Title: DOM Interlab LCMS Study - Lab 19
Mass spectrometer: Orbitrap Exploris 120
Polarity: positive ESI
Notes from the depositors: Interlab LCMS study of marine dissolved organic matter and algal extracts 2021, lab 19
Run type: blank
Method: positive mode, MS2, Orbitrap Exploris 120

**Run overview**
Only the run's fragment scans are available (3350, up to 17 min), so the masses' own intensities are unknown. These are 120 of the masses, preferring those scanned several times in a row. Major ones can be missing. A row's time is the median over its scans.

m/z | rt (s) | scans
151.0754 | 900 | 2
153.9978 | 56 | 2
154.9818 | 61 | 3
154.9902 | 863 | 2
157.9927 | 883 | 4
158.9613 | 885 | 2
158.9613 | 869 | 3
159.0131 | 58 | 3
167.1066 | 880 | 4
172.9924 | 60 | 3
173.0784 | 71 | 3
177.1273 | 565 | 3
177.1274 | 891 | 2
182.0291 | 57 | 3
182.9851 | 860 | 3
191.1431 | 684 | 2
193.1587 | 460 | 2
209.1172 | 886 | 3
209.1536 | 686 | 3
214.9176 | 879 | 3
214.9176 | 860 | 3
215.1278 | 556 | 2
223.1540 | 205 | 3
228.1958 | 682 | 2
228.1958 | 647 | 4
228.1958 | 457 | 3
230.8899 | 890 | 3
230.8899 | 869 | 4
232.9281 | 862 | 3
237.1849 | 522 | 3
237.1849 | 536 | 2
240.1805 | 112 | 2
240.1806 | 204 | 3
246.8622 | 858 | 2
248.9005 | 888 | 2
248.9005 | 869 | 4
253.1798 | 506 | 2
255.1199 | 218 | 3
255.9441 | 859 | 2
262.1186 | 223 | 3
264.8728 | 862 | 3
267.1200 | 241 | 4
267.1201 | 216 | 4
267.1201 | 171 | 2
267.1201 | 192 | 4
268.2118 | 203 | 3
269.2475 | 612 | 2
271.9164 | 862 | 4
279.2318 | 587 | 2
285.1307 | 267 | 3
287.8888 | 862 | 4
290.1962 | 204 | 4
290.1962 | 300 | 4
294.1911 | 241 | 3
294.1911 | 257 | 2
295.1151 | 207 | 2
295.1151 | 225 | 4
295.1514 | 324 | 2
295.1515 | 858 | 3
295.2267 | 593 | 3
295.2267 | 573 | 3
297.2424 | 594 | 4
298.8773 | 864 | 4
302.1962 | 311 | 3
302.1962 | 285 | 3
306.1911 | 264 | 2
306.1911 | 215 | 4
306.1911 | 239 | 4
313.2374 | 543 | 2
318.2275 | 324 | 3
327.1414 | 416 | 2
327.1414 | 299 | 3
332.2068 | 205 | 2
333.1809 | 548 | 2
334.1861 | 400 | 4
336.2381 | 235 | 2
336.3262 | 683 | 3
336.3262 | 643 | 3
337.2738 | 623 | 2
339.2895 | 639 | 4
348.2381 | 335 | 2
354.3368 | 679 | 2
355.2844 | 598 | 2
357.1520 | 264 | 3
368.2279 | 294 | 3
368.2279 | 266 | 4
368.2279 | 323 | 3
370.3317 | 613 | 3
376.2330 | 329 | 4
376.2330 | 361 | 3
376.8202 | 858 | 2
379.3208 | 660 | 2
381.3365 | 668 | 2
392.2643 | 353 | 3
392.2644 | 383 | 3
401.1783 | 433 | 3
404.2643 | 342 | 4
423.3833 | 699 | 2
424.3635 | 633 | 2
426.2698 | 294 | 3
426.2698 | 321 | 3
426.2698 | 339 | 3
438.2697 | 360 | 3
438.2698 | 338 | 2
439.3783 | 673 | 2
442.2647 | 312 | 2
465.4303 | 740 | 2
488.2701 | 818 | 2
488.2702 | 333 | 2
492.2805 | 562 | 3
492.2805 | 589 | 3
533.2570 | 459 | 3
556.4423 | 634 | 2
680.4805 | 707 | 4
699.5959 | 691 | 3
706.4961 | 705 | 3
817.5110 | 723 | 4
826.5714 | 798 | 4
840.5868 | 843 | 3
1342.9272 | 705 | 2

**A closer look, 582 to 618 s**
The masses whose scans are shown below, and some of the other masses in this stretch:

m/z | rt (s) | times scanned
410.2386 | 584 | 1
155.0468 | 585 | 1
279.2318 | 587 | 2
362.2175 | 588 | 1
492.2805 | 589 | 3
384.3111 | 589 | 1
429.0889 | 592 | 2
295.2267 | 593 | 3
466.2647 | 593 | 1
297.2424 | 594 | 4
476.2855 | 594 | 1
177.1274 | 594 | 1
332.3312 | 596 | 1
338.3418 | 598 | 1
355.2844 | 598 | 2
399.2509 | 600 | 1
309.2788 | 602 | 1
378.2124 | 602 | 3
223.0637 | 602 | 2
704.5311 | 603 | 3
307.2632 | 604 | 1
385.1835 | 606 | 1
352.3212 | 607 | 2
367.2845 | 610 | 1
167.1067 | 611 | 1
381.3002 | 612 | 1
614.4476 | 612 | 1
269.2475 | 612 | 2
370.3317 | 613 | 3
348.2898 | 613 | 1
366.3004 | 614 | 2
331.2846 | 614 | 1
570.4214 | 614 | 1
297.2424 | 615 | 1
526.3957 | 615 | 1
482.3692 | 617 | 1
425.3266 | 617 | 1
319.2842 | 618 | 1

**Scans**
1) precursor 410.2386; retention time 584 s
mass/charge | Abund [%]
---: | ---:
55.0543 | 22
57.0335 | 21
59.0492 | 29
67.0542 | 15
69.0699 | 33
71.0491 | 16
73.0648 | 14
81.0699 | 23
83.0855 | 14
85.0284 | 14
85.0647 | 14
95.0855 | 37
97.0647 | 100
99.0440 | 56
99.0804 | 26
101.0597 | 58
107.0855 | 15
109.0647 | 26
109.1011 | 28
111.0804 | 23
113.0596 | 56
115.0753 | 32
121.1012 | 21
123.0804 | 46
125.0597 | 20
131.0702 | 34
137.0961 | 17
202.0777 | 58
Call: C18H36NO9+; most likely C18H32O9 as [M+NH4]+. No structure assigned. (p = 0.90).
Annotated peaks:
- 55.0543 C4H7+
- 57.0335 C3H5O+
- 59.0492 C3H7O+
- 67.0542 C5H7+
- 69.0699 C5H9+
- 71.0491 C4H7O+
- 73.0648 C4H9O+
- 81.0699 C6H9+
- 83.0855 C6H11+
- 85.0284 C4H5O2+
- 85.0647 C5H9O+
- 95.0855 C7H11+
- 97.0647 C6H9O+
- 99.0440 C5H7O2+
- 99.0804 C6H11O+
- 101.0597 C5H9O2+
- 107.0855 C8H11+
- 109.0647 C7H9O+
- 109.1011 C8H13+
- 111.0804 C7H11O+
- 113.0596 C6H9O2+
- 115.0753 C6H11O2+
- 125.0597 C7H9O2+
- 131.0702 C6H11O3+

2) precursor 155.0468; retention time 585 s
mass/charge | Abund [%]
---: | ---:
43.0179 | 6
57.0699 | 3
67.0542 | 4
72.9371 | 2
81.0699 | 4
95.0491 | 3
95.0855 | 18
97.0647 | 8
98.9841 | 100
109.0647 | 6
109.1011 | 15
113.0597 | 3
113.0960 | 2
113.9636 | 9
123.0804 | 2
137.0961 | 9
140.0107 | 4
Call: Tentatively Diethyl hydrogen phosphate, CCOP(=O)(O)OCC (C4H11O4P, [M+H]+). The call may need more than this one scan. (p = 0.63).
Candidates for C4H11O4P [M+H]+, with the chance of each:
- Diethyl hydrogen phosphate, CCOP(=O)(O)OCC (63%)
- other (37%)
Annotated peaks:
- 43.0179 C2H3O+
- 98.9841 H4O4P+

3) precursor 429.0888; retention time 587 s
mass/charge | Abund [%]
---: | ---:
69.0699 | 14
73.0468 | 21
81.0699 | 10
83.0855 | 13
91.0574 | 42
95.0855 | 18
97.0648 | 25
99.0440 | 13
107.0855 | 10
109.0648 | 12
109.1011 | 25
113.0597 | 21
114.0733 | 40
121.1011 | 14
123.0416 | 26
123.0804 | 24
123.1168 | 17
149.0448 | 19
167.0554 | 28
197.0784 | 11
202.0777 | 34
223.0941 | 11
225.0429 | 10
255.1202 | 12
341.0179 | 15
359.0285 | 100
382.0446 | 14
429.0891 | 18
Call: Small ions: 149.0448 C5H9O5+, 113.0597 C6H9O2+, 109.1011 C8H13+, 109.0648 C7H9O+, 107.0855 C8H11+, 99.0440 C5H7O2+, 97.0648 C6H9O+, 95.0855 C7H11+, 83.0855 C6H11+, 81.0699 C6H9+, 69.0699 C5H9+.

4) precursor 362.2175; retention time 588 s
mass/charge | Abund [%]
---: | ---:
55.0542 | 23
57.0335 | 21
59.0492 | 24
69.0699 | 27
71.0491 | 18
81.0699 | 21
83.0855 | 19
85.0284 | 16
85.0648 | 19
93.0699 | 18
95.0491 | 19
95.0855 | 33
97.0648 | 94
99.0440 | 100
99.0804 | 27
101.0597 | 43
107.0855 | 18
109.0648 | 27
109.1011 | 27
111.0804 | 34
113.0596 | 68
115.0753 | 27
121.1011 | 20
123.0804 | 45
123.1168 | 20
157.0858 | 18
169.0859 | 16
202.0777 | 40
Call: C17H32NO7+; most likely C17H28O7 as [M+NH4]+. No structure assigned. (p = 0.86).
Annotated peaks:
- 55.0542 C4H7+
- 57.0335 C3H5O+
- 59.0492 C3H7O+
- 69.0699 C5H9+
- 71.0491 C4H7O+
- 81.0699 C6H9+
- 83.0855 C6H11+
- 85.0284 C4H5O2+
- 85.0648 C5H9O+
- 93.0699 C7H9+
- 95.0491 C6H7O+
- 95.0855 C7H11+
- 97.0648 C6H9O+
- 99.0440 C5H7O2+
- 99.0804 C6H11O+
- 101.0597 C5H9O2+
- 107.0855 C8H11+
- 109.0648 C7H9O+
- 109.1011 C8H13+
- 111.0804 C7H11O+
- 113.0596 C6H9O2+
- 115.0753 C6H11O2+
- 157.0858 C8H13O3+
- 169.0859 C9H13O3+

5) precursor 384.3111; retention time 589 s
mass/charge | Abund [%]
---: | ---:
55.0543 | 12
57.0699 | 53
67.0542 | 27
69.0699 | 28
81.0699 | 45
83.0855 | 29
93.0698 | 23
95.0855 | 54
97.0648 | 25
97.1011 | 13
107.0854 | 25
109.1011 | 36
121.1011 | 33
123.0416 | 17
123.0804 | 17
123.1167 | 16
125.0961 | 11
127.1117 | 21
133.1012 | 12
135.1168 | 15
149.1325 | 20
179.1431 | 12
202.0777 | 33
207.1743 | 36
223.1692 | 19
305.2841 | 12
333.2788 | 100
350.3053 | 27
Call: C22H42NO4+; most likely C22H38O4 as [M+NH4]+. No structure assigned. (p = 0.72).
Annotated peaks:
- 55.0543 C4H7+
- 57.0699 C4H9+
- 67.0542 C5H7+
- 69.0699 C5H9+
- 81.0699 C6H9+
- 83.0855 C6H11+
- 93.0698 C7H9+
- 95.0855 C7H11+
- 97.0648 C6H9O+
- 97.1011 C7H13+
- 107.0854 C8H11+
- 109.1011 C8H13+
- 127.1117 C8H15O+
- 133.1012 C10H13+
- 135.1168 C10H15+
- 149.1325 C11H17+
- 179.1431 C12H19O+
- 207.1743 C14H23O+
- 223.1692 C14H23O2+
- 305.2841 C21H37O+

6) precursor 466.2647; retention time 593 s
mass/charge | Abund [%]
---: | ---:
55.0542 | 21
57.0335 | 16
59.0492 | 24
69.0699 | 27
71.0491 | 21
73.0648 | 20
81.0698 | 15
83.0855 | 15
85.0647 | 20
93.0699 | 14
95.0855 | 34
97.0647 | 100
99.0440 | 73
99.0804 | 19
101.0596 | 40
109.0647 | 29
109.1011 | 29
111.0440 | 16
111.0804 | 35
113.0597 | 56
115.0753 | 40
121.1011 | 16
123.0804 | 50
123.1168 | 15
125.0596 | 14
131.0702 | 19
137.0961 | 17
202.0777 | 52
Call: C21H40NO10+; most likely C21H36O10 as [M+NH4]+. No structure assigned. (p = 0.89).
Annotated peaks:
- 55.0542 C4H7+
- 57.0335 C3H5O+
- 59.0492 C3H7O+
- 69.0699 C5H9+
- 71.0491 C4H7O+
- 73.0648 C4H9O+
- 81.0698 C6H9+
- 83.0855 C6H11+
- 85.0647 C5H9O+
- 93.0699 C7H9+
- 95.0855 C7H11+
- 97.0647 C6H9O+
- 99.0440 C5H7O2+
- 99.0804 C6H11O+
- 101.0596 C5H9O2+
- 109.0647 C7H9O+
- 109.1011 C8H13+
- 111.0440 C6H7O2+
- 111.0804 C7H11O+
- 113.0597 C6H9O2+
- 115.0753 C6H11O2+
- 125.0596 C7H9O2+
- 131.0702 C6H11O3+

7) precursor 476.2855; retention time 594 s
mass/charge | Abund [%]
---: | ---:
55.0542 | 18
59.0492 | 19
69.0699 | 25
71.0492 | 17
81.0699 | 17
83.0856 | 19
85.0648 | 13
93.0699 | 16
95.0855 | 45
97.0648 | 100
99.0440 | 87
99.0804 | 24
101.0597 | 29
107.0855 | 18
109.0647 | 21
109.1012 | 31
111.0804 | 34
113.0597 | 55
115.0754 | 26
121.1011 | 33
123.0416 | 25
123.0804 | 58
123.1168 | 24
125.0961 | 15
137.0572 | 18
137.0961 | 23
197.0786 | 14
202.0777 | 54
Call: Tentative composition C23H42NO9+. (p = 0.55).
Annotated peaks:
- 55.0542 C4H7+
- 59.0492 C3H7O+
- 69.0699 C5H9+
- 71.0492 C4H7O+
- 81.0699 C6H9+
- 83.0856 C6H11+
- 85.0648 C5H9O+
- 93.0699 C7H9+
- 95.0855 C7H11+
- 97.0648 C6H9O+
- 99.0440 C5H7O2+
- 99.0804 C6H11O+
- 101.0597 C5H9O2+
- 107.0855 C8H11+
- 109.0647 C7H9O+
- 109.1012 C8H13+
- 111.0804 C7H11O+
- 113.0597 C6H9O2+
- 115.0754 C6H11O2+

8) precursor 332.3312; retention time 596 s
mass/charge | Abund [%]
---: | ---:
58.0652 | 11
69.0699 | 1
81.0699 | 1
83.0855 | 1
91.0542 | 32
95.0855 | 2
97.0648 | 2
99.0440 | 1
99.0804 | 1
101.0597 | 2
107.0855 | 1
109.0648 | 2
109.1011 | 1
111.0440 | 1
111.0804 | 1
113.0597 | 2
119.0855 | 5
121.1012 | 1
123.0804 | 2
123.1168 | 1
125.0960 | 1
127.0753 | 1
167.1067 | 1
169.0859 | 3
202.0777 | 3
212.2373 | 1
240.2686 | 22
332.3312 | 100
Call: [M]+ of C23H42N; probably Benzyl-dimethyl-tetradecylammonium, CCCCCCCCCCCCCC[N+](C)(C)Cc1ccccc1 or a near isomer. (p = 0.90). Class: Benzene and substituted derivatives.
Annotated peaks:
- 58.0652 C3H8N+
- 91.0542 C7H7+
- 95.0855 C7H11+
- 119.0855 C9H11+
- 240.2686 C16H34N+
- 332.3312 C23H42N+ precursor

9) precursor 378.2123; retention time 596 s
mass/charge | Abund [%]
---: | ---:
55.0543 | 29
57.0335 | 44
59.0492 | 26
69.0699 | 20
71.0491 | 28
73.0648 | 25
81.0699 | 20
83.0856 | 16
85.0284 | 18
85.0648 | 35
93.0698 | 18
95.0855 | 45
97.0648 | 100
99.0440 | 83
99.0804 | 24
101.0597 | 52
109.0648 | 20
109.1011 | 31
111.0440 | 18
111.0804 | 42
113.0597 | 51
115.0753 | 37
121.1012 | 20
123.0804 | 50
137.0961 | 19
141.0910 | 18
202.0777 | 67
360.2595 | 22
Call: C17H32NO8+; most likely C17H28O8 as [M+NH4]+. No structure assigned. (p = 0.86).
Candidates for C17H28O8 [M+NH4]+, with the chance of each:
- C(OCC(COCC1CO1)(COCC1CO1)COCC1CO1)C1CO1 (13%)
- other (87%)
Annotated peaks:
- 55.0543 C4H7+
- 57.0335 C3H5O+
- 59.0492 C3H7O+
- 69.0699 C5H9+
- 71.0491 C4H7O+
- 73.0648 C4H9O+
- 81.0699 C6H9+
- 83.0856 C6H11+
- 85.0284 C4H5O2+
- 85.0648 C5H9O+
- 93.0698 C7H9+
- 95.0855 C7H11+
- 97.0648 C6H9O+
- 99.0440 C5H7O2+
- 99.0804 C6H11O+
- 101.0597 C5H9O2+
- 109.0648 C7H9O+
- 109.1011 C8H13+
- 111.0440 C6H7O2+
- 111.0804 C7H11O+
- 113.0597 C6H9O2+
- 115.0753 C6H11O2+
- 141.0910 C8H13O2+

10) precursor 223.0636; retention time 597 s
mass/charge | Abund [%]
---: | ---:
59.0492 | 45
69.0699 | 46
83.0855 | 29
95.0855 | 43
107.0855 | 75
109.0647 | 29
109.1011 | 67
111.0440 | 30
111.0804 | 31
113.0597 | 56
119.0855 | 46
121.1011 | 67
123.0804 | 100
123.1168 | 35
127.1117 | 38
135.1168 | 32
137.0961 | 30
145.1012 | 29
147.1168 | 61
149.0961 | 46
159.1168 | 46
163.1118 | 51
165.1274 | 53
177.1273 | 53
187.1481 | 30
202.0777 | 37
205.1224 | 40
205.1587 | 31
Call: Small ions: 127.1117 C8H15O+, 119.0855 C9H11+, 113.0597 C6H9O2+, 111.0804 C7H11O+, 109.0647 C7H9O+, 107.0855 C8H11+, 95.0855 C7H11+, 83.0855 C6H11+, 69.0699 C5H9+, 59.0492 C3H7O+.

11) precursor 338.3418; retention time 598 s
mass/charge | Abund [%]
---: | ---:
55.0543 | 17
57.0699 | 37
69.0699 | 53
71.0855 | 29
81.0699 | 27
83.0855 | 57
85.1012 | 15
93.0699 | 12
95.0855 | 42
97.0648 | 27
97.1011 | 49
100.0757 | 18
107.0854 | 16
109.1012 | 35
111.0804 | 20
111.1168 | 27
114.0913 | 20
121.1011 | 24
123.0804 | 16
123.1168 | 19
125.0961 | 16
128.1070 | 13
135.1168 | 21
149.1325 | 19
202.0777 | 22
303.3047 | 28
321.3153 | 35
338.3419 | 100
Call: C22H44NO+; most likely C22H43NO as [M+H]+. No structure assigned. (p = 0.93). Class: Fatty Acyls.
Annotated peaks:
- 55.0543 C4H7+
- 57.0699 C4H9+
- 69.0699 C5H9+
- 71.0855 C5H11+
- 81.0699 C6H9+
- 83.0855 C6H11+
- 85.1012 C6H13+
- 93.0699 C7H9+
- 95.0855 C7H11+
- 97.0648 C6H9O+
- 97.1011 C7H13+
- 100.0757 C5H10NO+
- 107.0854 C8H11+
- 109.1012 C8H13+
- 111.0804 C7H11O+
- 111.1168 C8H15+
- 114.0913 C6H12NO+
- 128.1070 C7H14NO+
- 135.1168 C10H15+
- 149.1325 C11H17+
- 303.3047 C22H39+
- 321.3153 C22H41O+
- 338.3419 C22H44NO+ precursor

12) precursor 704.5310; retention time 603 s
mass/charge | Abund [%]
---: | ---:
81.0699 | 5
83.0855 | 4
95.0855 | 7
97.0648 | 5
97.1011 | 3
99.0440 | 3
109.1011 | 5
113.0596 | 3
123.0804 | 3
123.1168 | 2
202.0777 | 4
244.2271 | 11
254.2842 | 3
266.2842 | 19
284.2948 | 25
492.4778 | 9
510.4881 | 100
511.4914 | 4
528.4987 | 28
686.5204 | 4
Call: [M+H]+ of C38H73NO10; a weak lead is Alpha-Galactouronosylceramide II, CCCCCCCCCCCCCCCC(O)C(COC1OC(C(=O)O)C(O)C(O)C1O)NC(=O)C(O)CCCCCCCCCCCC or something close to it. (p = 0.53). Class: Sphingolipids.
Candidates for C38H73NO10 [M+H]+, with the chance of each:
- Alpha-Galactouronosylceramide II, CCCCCCCCCCCCCCCC(O)C(COC1OC(C(=O)O)C(O)C(O)C1O)NC(=O)C(O)CCCCCCCCCCCC (40%)
- other (60%)
Annotated peaks:
- 81.0699 C6H9+
- 83.0855 C6H11+
- 95.0855 C7H11+
- 97.0648 C6H9O+
- 109.1011 C8H13+
- 244.2271 C14H30NO2+
- 266.2842 C18H36N+
- 284.2948 C18H38NO+
- 492.4778 C32H62NO2+
- 510.4881 C32H64NO3+
- 528.4987 C32H66NO4+
- 686.5204 C38H72NO9+

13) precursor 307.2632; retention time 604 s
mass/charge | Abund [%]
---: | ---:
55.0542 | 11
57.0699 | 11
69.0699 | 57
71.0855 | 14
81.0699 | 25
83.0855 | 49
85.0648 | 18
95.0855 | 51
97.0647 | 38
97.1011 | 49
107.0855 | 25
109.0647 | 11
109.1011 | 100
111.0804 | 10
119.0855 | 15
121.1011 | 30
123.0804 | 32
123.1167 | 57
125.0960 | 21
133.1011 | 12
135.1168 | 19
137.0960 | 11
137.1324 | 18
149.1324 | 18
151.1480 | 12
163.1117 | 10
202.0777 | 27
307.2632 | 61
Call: C20H35O2+; most likely C20H34O2 as [M+H]+. No structure assigned. (p = 0.74).
Annotated peaks:
- 55.0542 C4H7+
- 57.0699 C4H9+
- 69.0699 C5H9+
- 71.0855 C5H11+
- 81.0699 C6H9+
- 83.0855 C6H11+
- 85.0648 C5H9O+
- 95.0855 C7H11+
- 97.0647 C6H9O+
- 97.1011 C7H13+
- 107.0855 C8H11+
- 109.0647 C7H9O+
- 109.1011 C8H13+
- 111.0804 C7H11O+
- 119.0855 C9H11+
- 133.1011 C10H13+
- 135.1168 C10H15+
- 137.1324 C10H17+
- 149.1324 C11H17+
- 151.1480 C11H19+
- 163.1117 C11H15O+
- 307.2632 C20H35O2+ precursor

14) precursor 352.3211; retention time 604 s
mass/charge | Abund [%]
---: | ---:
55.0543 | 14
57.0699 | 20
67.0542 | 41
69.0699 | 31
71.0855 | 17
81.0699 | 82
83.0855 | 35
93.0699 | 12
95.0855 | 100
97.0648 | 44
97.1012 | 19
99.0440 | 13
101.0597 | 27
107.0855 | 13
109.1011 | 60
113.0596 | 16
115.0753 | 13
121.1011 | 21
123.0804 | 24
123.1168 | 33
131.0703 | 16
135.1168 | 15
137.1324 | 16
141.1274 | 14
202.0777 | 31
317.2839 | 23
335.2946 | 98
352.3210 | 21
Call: Ion formula C22H42NO2+; adduct and structure open. (p = 1.00). Class: Fatty Acyls.
Annotated peaks:
- 55.0543 C4H7+
- 57.0699 C4H9+
- 67.0542 C5H7+
- 69.0699 C5H9+
- 71.0855 C5H11+
- 81.0699 C6H9+
- 83.0855 C6H11+
- 93.0699 C7H9+
- 95.0855 C7H11+
- 97.0648 C6H9O+
- 97.1012 C7H13+
- 99.0440 C5H7O2+
- 101.0597 C5H9O2+
- 107.0855 C8H11+
- 109.1011 C8H13+
- 113.0596 C6H9O2+
- 115.0753 C6H11O2+
- 135.1168 C10H15+
- 137.1324 C10H17+
- 141.1274 C9H17O+
- 317.2839 C22H37O+
- 335.2946 C22H39O2+
- 352.3210 C22H42NO2+ precursor

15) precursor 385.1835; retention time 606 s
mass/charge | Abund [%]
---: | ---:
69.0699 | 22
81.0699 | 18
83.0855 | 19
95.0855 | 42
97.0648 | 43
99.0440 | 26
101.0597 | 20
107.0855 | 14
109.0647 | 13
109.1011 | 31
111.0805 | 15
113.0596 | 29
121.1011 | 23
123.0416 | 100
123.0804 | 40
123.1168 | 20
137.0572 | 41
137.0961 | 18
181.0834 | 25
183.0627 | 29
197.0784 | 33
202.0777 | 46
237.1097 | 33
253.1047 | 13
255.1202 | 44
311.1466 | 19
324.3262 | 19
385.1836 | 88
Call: Tentative composition C17H30NaO8+. (p = 0.62).
Annotated peaks:
- 69.0699 C5H9+
- 81.0699 C6H9+
- 83.0855 C6H11+
- 95.0855 C7H11+
- 97.0648 C6H9O+
- 99.0440 C5H7O2+
- 101.0597 C5H9O2+
- 107.0855 C8H11+
- 109.0647 C7H9O+
- 109.1011 C8H13+
- 111.0805 C7H11O+
- 113.0596 C6H9O2+
- 123.0416 C5H8NaO2+
- 137.0572 C6H10NaO2+
- 181.0834 C8H14NaO3+
- 183.0627 C7H12NaO4+
- 197.0784 C8H14NaO4+
- 237.1097 C11H18NaO4+
- 253.1047 C11H18NaO5+
- 255.1202 C11H20NaO5+
- 311.1466 C14H24NaO6+
- 385.1836 C17H30NaO8+ precursor

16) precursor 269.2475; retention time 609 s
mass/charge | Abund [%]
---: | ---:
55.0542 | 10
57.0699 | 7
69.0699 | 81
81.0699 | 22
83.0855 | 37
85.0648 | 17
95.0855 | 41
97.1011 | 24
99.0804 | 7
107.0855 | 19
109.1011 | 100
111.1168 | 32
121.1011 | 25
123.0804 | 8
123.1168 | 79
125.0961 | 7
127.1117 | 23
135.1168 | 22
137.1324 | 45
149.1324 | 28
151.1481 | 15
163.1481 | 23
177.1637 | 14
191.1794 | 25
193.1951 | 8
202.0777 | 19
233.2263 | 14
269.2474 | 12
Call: C17H33O2+; most likely C17H32O2 as [M+H]+. No structure assigned. (p = 0.86).
Candidates for C17H32O2 [M+H]+, with the chance of each:
- CC(O)CC1C(C)(O)CCC2C(C)(C)CCCC21C (16%)
- other (84%)
Annotated peaks:
- 55.0542 C4H7+
- 57.0699 C4H9+
- 69.0699 C5H9+
- 81.0699 C6H9+
- 83.0855 C6H11+
- 85.0648 C5H9O+
- 95.0855 C7H11+
- 97.1011 C7H13+
- 99.0804 C6H11O+
- 107.0855 C8H11+
- 109.1011 C8H13+
- 111.1168 C8H15+
- 127.1117 C8H15O+
- 135.1168 C10H15+
- 137.1324 C10H17+
- 151.1481 C11H19+
- 191.1794 C14H23+
- 193.1951 C14H25+
- 233.2263 C17H29+
- 269.2474 C17H33O2+ precursor

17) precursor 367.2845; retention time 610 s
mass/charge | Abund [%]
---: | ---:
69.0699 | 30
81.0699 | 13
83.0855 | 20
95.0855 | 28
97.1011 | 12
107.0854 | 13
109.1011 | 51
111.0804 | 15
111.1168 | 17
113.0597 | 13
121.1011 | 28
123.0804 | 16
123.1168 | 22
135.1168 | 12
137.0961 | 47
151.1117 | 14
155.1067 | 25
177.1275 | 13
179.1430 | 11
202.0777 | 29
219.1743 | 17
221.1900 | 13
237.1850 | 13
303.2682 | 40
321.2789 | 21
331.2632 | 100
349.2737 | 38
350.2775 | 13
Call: Ion formula C22H39O4+; adduct and structure open. (p = 0.98).
Annotated peaks:
- 69.0699 C5H9+
- 81.0699 C6H9+
- 83.0855 C6H11+
- 95.0855 C7H11+
- 97.1011 C7H13+
- 107.0854 C8H11+
- 109.1011 C8H13+
- 111.0804 C7H11O+
- 111.1168 C8H15+
- 113.0597 C6H9O2+
- 135.1168 C10H15+
- 151.1117 C10H15O+
- 155.1067 C9H15O2+
- 177.1275 C12H17O+
- 179.1430 C12H19O+
- 219.1743 C15H23O+
- 221.1900 C15H25O+
- 237.1850 C15H25O2+
- 303.2682 C21H35O+
- 321.2789 C21H37O2+
- 331.2632 C22H35O2+
- 349.2737 C22H37O3+

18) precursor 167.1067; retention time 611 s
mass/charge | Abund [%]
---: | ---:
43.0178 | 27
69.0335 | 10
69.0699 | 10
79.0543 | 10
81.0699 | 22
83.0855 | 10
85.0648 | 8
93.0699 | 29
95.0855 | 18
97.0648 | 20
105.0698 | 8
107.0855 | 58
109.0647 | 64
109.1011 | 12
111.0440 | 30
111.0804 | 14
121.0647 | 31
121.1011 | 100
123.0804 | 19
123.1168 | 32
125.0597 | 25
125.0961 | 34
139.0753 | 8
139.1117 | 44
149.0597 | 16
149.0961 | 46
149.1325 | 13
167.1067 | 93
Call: Ion formula C10H15O2+; adduct and structure open. (p = 1.00).
Annotated peaks:
- 43.0178 C2H3O+
- 69.0335 C4H5O+
- 69.0699 C5H9+
- 79.0543 C6H7+
- 81.0699 C6H9+
- 83.0855 C6H11+
- 85.0648 C5H9O+
- 93.0699 C7H9+
- 95.0855 C7H11+
- 97.0648 C6H9O+
- 105.0698 C8H9+
- 107.0855 C8H11+
- 109.0647 C7H9O+
- 109.1011 C8H13+
- 111.0440 C6H7O2+
- 111.0804 C7H11O+
- 121.0647 C8H9O+
- 125.0597 C7H9O2+
- 139.0753 C8H11O2+
- 139.1117 C9H15O+
- 149.0961 C10H13O+
- 167.1067 C10H15O2+ precursor

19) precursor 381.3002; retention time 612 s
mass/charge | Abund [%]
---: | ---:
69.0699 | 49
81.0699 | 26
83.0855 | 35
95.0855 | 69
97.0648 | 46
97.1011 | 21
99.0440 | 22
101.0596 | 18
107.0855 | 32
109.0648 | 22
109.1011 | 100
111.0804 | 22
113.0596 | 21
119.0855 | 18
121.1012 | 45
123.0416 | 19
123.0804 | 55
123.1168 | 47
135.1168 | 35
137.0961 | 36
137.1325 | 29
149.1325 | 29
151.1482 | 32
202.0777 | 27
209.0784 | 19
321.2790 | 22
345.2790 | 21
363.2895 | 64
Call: Ion formula C23H41O4+; adduct and structure open. (p = 1.00).
Annotated peaks:
- 69.0699 C5H9+
- 81.0699 C6H9+
- 83.0855 C6H11+
- 95.0855 C7H11+
- 97.0648 C6H9O+
- 97.1011 C7H13+
- 99.0440 C5H7O2+
- 101.0596 C5H9O2+
- 107.0855 C8H11+
- 109.0648 C7H9O+
- 109.1011 C8H13+
- 111.0804 C7H11O+
- 113.0596 C6H9O2+
- 119.0855 C9H11+
- 135.1168 C10H15+
- 137.1325 C10H17+
- 149.1325 C11H17+
- 151.1482 C11H19+
- 321.2790 C21H37O2+
- 345.2790 C23H37O2+
- 363.2895 C23H39O3+

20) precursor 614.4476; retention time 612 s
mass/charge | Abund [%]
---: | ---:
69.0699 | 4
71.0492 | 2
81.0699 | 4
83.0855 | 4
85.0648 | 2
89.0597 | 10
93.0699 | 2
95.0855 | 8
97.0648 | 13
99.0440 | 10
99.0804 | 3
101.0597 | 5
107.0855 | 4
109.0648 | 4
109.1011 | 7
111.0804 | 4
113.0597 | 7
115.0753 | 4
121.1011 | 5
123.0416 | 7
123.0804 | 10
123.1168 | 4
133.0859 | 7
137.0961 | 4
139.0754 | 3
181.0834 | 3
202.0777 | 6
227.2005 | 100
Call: C30H64NO11+; most likely C30H60O11 as [M+NH4]+. No structure assigned. (p = 0.75).
Candidates for C30H60O11 [M+NH4]+, with the chance of each:
- CCCCCCCCCCCC(=O)OCCOCCOCCOCCOCCOCCOCCOCCOCCO (44%)
- other (56%)
Annotated peaks:
- 89.0597 C4H9O2+
- 95.0855 C7H11+
- 97.0648 C6H9O+
- 99.0440 C5H7O2+
- 101.0597 C5H9O2+
- 109.0648 C7H9O+
- 109.1011 C8H13+
- 111.0804 C7H11O+
- 113.0597 C6H9O2+
- 133.0859 C6H13O3+
- 227.2005 C14H27O2+

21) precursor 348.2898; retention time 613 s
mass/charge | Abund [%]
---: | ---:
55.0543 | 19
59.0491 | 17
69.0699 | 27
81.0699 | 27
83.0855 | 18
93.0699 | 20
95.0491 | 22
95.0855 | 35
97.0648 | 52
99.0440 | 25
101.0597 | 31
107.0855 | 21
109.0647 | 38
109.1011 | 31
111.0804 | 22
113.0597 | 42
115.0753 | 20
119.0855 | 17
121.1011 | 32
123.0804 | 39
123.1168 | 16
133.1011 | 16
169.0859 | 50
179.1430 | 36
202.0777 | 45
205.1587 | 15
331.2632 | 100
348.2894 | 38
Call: Tentative composition C22H38NO2+. (p = 0.77).
Annotated peaks:
- 55.0543 C4H7+
- 59.0491 C3H7O+
- 69.0699 C5H9+
- 81.0699 C6H9+
- 83.0855 C6H11+
- 93.0699 C7H9+
- 95.0491 C6H7O+
- 95.0855 C7H11+
- 97.0648 C6H9O+
- 99.0440 C5H7O2+
- 101.0597 C5H9O2+
- 107.0855 C8H11+
- 109.0647 C7H9O+
- 109.1011 C8H13+
- 111.0804 C7H11O+
- 113.0597 C6H9O2+
- 115.0753 C6H11O2+
- 119.0855 C9H11+
- 133.1011 C10H13+
- 179.1430 C12H19O+
- 205.1587 C14H21O+
- 331.2632 C22H35O2+
- 348.2894 C22H38NO2+ precursor

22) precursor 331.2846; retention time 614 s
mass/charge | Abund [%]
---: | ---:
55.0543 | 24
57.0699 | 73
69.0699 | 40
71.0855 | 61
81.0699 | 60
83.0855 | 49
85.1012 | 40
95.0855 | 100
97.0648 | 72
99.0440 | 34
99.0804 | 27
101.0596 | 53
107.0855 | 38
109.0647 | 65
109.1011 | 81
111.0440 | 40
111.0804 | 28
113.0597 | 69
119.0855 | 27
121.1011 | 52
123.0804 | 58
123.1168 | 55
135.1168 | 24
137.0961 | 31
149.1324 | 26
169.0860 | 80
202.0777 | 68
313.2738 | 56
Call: C19H39O4+; most likely C19H38O4 as [M+H]+. No structure assigned. (p = 0.99).
Annotated peaks:
- 55.0543 C4H7+
- 57.0699 C4H9+
- 69.0699 C5H9+
- 71.0855 C5H11+
- 81.0699 C6H9+
- 83.0855 C6H11+
- 85.1012 C6H13+
- 95.0855 C7H11+
- 97.0648 C6H9O+
- 99.0440 C5H7O2+
- 99.0804 C6H11O+
- 101.0596 C5H9O2+
- 107.0855 C8H11+
- 109.0647 C7H9O+
- 109.1011 C8H13+
- 111.0440 C6H7O2+
- 111.0804 C7H11O+
- 113.0597 C6H9O2+
- 119.0855 C9H11+
- 135.1168 C10H15+
- 149.1324 C11H17+
- 313.2738 C19H37O3+

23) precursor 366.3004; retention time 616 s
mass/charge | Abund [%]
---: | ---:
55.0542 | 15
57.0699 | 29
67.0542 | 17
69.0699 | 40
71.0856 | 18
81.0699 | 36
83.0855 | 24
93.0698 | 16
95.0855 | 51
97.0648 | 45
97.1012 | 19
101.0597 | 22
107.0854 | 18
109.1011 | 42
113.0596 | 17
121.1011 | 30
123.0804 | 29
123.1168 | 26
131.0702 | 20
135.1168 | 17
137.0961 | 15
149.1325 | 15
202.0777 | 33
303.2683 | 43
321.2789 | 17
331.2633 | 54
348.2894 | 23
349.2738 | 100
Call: Ion formula C22H40NO3+; adduct and structure open. (p = 1.00).
Annotated peaks:
- 55.0542 C4H7+
- 57.0699 C4H9+
- 67.0542 C5H7+
- 69.0699 C5H9+
- 71.0856 C5H11+
- 81.0699 C6H9+
- 83.0855 C6H11+
- 93.0698 C7H9+
- 95.0855 C7H11+
- 97.0648 C6H9O+
- 97.1012 C7H13+
- 101.0597 C5H9O2+
- 107.0854 C8H11+
- 109.1011 C8H13+
- 113.0596 C6H9O2+
- 131.0702 C6H11O3+
- 135.1168 C10H15+
- 149.1325 C11H17+
- 303.2683 C21H35O+
- 321.2789 C21H37O2+
- 331.2633 C22H35O2+
- 348.2894 C22H38NO2+
- 349.2738 C22H37O3+

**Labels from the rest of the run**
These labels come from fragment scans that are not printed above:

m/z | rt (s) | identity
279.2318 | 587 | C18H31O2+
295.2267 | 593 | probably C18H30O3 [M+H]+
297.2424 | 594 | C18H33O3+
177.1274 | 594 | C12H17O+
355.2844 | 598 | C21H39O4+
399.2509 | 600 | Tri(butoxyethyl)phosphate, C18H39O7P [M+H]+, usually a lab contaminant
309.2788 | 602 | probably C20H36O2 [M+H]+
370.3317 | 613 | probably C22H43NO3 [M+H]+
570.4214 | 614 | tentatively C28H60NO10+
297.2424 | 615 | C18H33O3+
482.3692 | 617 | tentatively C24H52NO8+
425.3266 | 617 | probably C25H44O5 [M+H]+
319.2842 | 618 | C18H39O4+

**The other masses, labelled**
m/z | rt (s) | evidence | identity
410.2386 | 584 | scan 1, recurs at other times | probably C18H32O9 [M+NH4]+ (perhaps background, or a peak's tail)
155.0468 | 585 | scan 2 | tentatively Diethyl hydrogen phosphate, C4H11O4P [M+H]+, usually a lab contaminant
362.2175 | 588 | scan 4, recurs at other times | probably C17H28O7 [M+NH4]+ (perhaps background, or a peak's tail)
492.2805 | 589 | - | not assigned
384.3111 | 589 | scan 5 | probably C22H38O4 [M+NH4]+
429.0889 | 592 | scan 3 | not assigned
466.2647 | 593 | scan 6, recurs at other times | probably C21H36O10 [M+NH4]+ (perhaps background, or a peak's tail)
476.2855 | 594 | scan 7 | tentatively C23H42NO9+
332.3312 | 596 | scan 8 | likely Benzyl-dimethyl-tetradecylammonium or an isomer, C23H42N [M]+, usually a lab contaminant
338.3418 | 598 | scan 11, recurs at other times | probably C22H43NO [M+H]+ (perhaps background, or a peak's tail)
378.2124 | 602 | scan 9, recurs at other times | probably C17H28O8 [M+NH4]+ (perhaps background, or a peak's tail)
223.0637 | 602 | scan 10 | not assigned
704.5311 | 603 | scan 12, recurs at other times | tentatively Alpha-Galactouronosylceramide II or an isomer, C38H73NO10 [M+H]+ (perhaps background, or a peak's tail)
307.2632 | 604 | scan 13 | probably C20H34O2 [M+H]+
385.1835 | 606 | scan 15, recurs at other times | tentatively C17H30NaO8+ (perhaps background, or a peak's tail)
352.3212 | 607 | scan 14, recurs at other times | C22H42NO2+ (perhaps background, or a peak's tail)
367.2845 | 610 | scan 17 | C22H39O4+
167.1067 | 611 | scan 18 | C10H15O2+
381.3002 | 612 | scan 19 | C23H41O4+
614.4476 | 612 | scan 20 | probably C30H60O11 [M+NH4]+
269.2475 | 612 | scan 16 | probably C17H32O2 [M+H]+
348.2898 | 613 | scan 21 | tentatively C22H38NO2+
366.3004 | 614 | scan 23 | C22H40NO3+
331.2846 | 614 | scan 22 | probably C19H38O4 [M+H]+
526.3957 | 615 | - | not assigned